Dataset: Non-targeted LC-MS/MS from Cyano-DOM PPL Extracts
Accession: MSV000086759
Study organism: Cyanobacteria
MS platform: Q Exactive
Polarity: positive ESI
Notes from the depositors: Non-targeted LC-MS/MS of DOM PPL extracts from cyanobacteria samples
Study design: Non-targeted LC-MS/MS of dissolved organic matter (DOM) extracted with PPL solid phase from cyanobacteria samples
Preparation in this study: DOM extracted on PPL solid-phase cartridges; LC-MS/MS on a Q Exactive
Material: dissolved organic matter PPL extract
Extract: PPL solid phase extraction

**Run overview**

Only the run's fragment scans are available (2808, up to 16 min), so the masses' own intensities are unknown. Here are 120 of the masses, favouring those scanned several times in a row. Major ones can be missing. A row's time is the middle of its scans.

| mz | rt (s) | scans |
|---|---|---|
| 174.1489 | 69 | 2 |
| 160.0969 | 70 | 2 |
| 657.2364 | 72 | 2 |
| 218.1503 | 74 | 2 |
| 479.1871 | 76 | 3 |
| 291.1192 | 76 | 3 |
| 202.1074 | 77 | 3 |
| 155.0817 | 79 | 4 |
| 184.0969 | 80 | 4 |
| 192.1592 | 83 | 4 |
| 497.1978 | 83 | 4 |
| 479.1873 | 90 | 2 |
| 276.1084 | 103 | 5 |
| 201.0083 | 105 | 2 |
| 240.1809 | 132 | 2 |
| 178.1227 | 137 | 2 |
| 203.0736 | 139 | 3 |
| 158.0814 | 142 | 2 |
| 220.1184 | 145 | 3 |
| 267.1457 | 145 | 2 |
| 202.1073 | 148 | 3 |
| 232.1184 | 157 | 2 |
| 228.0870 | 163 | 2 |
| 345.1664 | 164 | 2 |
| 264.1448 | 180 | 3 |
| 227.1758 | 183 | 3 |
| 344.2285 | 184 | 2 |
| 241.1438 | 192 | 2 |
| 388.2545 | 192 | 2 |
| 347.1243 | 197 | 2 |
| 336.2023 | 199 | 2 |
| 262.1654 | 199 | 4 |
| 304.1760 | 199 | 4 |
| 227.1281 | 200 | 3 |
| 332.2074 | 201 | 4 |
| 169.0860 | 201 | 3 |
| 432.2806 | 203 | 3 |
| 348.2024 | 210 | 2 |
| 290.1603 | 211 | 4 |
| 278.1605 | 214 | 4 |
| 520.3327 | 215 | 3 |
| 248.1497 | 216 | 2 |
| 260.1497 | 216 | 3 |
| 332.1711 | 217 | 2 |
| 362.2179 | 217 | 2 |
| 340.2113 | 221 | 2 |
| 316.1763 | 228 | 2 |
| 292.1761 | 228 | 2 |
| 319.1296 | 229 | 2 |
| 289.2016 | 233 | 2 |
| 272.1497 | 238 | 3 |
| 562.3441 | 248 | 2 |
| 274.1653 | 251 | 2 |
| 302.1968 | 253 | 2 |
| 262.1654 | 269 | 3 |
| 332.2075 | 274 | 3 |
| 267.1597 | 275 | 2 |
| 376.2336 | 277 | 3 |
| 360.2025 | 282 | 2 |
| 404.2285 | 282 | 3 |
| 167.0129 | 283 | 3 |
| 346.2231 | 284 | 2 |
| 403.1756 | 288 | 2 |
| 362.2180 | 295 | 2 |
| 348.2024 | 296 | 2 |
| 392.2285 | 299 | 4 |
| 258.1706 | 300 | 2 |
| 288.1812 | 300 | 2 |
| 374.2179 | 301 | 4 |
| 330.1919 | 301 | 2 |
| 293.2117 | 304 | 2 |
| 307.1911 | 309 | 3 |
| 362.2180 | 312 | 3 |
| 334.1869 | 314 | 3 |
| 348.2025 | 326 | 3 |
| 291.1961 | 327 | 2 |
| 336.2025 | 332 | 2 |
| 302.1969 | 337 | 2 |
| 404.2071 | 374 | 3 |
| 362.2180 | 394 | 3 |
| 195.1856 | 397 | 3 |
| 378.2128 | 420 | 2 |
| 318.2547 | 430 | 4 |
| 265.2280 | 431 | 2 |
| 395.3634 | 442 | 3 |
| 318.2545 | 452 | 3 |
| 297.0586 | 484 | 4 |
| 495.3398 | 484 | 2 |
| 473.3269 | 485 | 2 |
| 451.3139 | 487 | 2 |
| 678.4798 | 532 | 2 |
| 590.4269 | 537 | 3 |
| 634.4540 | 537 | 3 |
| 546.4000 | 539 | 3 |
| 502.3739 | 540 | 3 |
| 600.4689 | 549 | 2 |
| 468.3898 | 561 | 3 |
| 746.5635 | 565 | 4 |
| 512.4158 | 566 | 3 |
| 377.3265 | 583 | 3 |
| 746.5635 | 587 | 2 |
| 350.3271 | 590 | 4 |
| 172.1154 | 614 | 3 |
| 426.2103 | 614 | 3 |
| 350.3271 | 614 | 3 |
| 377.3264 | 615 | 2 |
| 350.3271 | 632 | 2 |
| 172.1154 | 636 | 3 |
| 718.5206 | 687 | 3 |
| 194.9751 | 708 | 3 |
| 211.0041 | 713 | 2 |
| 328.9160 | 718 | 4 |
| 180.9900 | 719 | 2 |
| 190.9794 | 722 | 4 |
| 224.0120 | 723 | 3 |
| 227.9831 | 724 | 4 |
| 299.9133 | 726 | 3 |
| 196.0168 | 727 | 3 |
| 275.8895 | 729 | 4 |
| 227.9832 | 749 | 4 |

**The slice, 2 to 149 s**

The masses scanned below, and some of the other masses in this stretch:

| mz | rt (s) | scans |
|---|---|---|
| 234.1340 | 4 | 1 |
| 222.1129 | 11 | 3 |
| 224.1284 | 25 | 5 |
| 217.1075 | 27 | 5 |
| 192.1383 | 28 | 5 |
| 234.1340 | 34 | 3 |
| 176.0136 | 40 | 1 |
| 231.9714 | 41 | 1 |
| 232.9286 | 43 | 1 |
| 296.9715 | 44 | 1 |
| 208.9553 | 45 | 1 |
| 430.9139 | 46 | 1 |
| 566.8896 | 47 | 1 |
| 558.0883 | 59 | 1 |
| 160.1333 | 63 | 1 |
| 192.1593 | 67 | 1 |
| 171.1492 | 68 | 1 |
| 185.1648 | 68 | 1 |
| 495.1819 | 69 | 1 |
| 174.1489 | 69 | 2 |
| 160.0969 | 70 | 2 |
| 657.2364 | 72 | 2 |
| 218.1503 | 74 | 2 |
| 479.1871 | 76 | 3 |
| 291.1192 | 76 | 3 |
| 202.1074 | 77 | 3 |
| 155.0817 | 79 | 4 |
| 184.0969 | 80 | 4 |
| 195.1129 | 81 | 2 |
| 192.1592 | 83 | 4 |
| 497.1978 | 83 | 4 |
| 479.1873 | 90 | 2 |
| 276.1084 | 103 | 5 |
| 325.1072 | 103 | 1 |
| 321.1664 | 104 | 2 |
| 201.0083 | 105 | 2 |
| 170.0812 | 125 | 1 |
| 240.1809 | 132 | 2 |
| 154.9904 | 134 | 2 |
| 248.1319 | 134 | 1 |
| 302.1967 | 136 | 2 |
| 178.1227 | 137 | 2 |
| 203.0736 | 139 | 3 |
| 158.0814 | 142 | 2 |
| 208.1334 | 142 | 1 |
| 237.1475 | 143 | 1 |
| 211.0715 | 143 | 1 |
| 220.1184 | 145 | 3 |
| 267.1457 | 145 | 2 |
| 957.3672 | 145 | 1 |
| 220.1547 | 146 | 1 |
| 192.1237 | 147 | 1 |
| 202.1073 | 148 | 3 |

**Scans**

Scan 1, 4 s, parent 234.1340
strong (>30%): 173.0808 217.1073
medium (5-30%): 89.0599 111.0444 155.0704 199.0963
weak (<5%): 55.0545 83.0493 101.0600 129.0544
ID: Fragments: 217.1073 C10H17O5+, 173.0808 C8H13O4+, 155.0704 C8H11O3+, 111.0444 C6H7O2+. The ion is C10H20NO5+.

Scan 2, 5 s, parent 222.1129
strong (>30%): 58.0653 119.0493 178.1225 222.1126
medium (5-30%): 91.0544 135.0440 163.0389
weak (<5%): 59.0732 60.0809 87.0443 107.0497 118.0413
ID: The ion is C12H16NO3+.
Candidates for C12H16NO3 [M]+, with the chance of each:
- C[N+](C)(C)CC(=O)c1ccc(C(=O)O)cc1 (in silico): 0.09
- C[N+](C)(C)C(C(=O)O)C(=O)c1ccccc1 (in silico): 0.07
- not listed: 0.84

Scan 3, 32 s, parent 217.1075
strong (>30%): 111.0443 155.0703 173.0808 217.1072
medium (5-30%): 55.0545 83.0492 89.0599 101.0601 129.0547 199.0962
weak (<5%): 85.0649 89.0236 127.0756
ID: The ion is C10H17O5+.

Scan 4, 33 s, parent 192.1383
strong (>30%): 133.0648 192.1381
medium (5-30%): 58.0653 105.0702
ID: The ion is C12H18NO+.

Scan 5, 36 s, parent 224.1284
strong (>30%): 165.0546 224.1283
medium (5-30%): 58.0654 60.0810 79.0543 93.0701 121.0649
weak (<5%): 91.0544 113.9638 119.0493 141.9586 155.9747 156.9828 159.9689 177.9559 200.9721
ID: Assigned ions: 165.0546 C9H9O3+, 121.0649 C8H9O+, 93.0701 C7H9+, 79.0543 C6H7+, 60.0810 C3H10N+, 58.0654 C3H8N+. The ion is C12H18NO3+.
Candidates for C12H18NO3 [M]+, with the chance of each:
- tyrosine betaine, C[N+](C)(C)C(Cc1ccc(O)cc1)C(=O)O: 0.10
- C[N+](C)(C)CC(OC(=O)O)c1ccccc1 (in silico): 0.05
- not listed: 0.85

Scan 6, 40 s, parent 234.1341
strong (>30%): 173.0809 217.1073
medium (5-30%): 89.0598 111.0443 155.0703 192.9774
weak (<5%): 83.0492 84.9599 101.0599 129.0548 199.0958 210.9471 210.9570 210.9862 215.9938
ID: Fragment formulas: 217.1073 C10H17O5+, 173.0809 C8H13O4+, 155.0703 C8H11O3+, 111.0443 C6H7O2+. The ion is C10H20NO5+.

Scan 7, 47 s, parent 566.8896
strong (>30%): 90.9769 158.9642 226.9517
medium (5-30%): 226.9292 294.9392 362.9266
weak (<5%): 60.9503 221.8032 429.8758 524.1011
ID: Reads as salt cluster ion.

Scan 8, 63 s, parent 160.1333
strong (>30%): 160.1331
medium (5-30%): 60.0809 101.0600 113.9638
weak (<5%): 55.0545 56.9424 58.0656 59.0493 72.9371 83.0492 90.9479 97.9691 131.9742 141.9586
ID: Peaks explained: 101.0600 C5H9O2+, 83.0492 C5H7O+, 60.0809 C3H10N+, 55.0545 C4H7+. The ion is C8H18NO2+.

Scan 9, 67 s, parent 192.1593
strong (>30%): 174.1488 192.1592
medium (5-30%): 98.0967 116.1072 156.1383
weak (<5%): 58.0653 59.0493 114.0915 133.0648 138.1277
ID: Assigned product ions: 174.1488 C9H20NO2+, 156.1383 C9H18NO+, 116.1072 C6H14NO+, 114.0915 C6H12NO+, 98.0967 C6H12N+, 59.0493 C3H7O+. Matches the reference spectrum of Triisopropanolamine. Formula C9H21NO3, ion [M+H]+, structure C(C)(O)CN(CC(C)O)CC(C)O.

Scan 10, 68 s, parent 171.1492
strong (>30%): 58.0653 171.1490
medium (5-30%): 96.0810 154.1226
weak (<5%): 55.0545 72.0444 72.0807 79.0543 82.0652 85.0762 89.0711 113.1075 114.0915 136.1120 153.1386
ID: Ion C9H19N2O+, likely [M+H]+ of C9H18N2O; structure open.
Candidates for C9H18N2O [M+H]+, with the chance of each:
- CC1(C)CC(=NO)CC(C)(C)N1: 0.38
- not listed: 0.62

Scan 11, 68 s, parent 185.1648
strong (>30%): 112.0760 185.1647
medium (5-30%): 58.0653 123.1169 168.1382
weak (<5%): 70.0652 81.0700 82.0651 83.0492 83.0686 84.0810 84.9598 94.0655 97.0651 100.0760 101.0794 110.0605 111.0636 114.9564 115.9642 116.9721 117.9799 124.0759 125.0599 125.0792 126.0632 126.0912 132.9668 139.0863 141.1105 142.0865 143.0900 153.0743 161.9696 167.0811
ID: The ion is C10H21N2O+.

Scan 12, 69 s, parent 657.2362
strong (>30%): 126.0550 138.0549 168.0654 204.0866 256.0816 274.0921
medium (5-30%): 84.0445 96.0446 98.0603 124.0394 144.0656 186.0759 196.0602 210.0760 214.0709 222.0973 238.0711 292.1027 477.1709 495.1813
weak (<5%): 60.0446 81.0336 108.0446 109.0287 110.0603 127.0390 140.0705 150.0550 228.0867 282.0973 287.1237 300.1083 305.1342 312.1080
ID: Assigned ions: 274.0921 C11H16NO7+, 168.0654 C8H10NO3+, 126.0550 C6H8NO2+. The ion is C25H41N2O18+.

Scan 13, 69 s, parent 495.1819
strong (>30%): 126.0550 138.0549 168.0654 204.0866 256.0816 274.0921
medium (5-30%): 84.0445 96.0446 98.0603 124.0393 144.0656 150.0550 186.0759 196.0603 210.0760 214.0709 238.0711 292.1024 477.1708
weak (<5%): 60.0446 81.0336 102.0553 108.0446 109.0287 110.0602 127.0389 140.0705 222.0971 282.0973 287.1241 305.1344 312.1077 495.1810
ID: Fragment formulas: 256.0816 C11H14NO6+, 168.0654 C8H10NO3+, 138.0549 C7H8NO2+, 126.0550 C6H8NO2+. The ion is C19H31N2O13+. Likely class: Organooxygen compounds.

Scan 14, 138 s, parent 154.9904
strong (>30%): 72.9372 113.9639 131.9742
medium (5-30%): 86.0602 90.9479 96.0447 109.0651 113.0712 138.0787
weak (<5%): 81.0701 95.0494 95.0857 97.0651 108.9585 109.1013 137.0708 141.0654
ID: Reads as inorganic or metal-containing ion.

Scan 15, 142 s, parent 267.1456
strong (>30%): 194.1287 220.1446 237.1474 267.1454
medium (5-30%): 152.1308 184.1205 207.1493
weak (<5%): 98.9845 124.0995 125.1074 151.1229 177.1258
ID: Tentative composition C11H23O7+. This scan alone may not settle the call. Some main peaks are unassigned, so the spectrum may be mixed.

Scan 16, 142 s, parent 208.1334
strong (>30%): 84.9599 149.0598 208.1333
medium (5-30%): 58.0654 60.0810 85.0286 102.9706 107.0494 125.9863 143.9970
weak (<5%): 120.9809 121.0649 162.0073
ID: The ion is C12H18NO2+. This scan alone may not settle the call.

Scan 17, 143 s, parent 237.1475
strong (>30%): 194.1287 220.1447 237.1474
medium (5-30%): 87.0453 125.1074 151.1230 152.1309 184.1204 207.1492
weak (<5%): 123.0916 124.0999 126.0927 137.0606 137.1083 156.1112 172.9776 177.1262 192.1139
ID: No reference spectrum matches. Formula: undetermined.

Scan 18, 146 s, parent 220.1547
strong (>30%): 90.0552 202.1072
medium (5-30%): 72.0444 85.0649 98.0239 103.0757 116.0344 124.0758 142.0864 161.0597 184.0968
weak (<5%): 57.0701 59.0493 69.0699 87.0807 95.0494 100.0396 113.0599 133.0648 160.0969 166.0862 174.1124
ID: Tentative composition C10H22NO4+. This scan alone may not settle the call.

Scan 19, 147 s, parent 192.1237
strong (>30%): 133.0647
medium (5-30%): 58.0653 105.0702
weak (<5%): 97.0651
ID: The ion is C8H18NO4+.

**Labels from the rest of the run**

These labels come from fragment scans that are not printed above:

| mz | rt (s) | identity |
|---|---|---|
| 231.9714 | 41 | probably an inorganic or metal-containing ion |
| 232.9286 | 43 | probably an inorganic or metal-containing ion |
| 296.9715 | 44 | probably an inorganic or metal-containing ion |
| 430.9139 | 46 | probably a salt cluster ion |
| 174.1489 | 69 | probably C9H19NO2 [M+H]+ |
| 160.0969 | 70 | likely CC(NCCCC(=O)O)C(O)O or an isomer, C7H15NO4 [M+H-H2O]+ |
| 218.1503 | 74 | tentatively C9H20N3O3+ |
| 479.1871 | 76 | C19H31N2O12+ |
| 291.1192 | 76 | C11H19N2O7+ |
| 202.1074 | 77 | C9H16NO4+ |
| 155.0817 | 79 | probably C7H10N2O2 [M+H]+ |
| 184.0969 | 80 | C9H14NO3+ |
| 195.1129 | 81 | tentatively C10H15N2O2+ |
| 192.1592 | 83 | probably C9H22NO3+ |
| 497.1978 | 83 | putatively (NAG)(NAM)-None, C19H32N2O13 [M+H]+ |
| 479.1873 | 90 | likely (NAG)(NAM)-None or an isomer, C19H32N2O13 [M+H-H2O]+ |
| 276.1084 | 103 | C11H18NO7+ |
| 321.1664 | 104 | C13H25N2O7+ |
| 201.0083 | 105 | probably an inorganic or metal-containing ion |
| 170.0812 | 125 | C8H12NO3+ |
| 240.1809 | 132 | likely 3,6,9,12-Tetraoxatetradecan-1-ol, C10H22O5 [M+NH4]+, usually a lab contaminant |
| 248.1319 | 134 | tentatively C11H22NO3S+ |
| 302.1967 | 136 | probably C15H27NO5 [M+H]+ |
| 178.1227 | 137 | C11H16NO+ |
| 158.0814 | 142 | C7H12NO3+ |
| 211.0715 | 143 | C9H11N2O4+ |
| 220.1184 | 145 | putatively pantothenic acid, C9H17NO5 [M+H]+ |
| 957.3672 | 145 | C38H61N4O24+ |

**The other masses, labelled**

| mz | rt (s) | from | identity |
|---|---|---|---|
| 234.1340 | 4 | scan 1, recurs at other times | C10H20NO5+ (perhaps background, or a peak's tail) |
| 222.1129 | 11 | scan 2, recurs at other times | C12H16NO3+ (perhaps background, or a peak's tail) |
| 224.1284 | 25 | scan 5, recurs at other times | C12H18NO3+ (perhaps background, or a peak's tail) |
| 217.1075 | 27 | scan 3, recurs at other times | C10H17O5+ (perhaps background, or a peak's tail) |
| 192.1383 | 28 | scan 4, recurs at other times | C12H18NO+ (perhaps background, or a peak's tail) |
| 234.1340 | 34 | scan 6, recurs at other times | C10H20NO5+ (perhaps background, or a peak's tail) |
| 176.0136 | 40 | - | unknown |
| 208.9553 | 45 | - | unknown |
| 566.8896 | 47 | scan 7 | probably a salt cluster ion |
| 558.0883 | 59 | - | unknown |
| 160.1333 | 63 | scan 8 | C8H18NO2+ |
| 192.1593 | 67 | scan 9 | putatively Triisopropanolamine, C9H21NO3 [M+H]+, usually a lab contaminant |
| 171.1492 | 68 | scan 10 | probably C9H18N2O [M+H]+ |
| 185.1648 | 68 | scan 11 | C10H21N2O+ |
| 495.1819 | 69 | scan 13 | C19H31N2O13+ |
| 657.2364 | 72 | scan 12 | C25H41N2O18+ |
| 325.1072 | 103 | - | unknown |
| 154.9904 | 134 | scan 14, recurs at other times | probably an inorganic or metal-containing ion (perhaps background, or a peak's tail) |
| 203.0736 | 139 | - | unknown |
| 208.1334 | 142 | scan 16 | probably C12H18NO2+ |
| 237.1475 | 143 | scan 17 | unknown |
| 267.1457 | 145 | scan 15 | tentatively C11H23O7+ (the spectrum may be mixed) |
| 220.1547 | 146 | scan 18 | tentatively C10H22NO4+ |
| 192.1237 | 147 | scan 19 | probably C8H18NO4+ |
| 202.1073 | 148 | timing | probably [M+H-H2O]+ of the molecule that gives 220.1184 (putatively pantothenic acid) |

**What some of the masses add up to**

- At 145 s, 2 masses probably come from one molecule, putatively pantothenic acid (C9H17NO5): 220.1184 [M+H]+ and 202.1073 [M+H-H2O]+.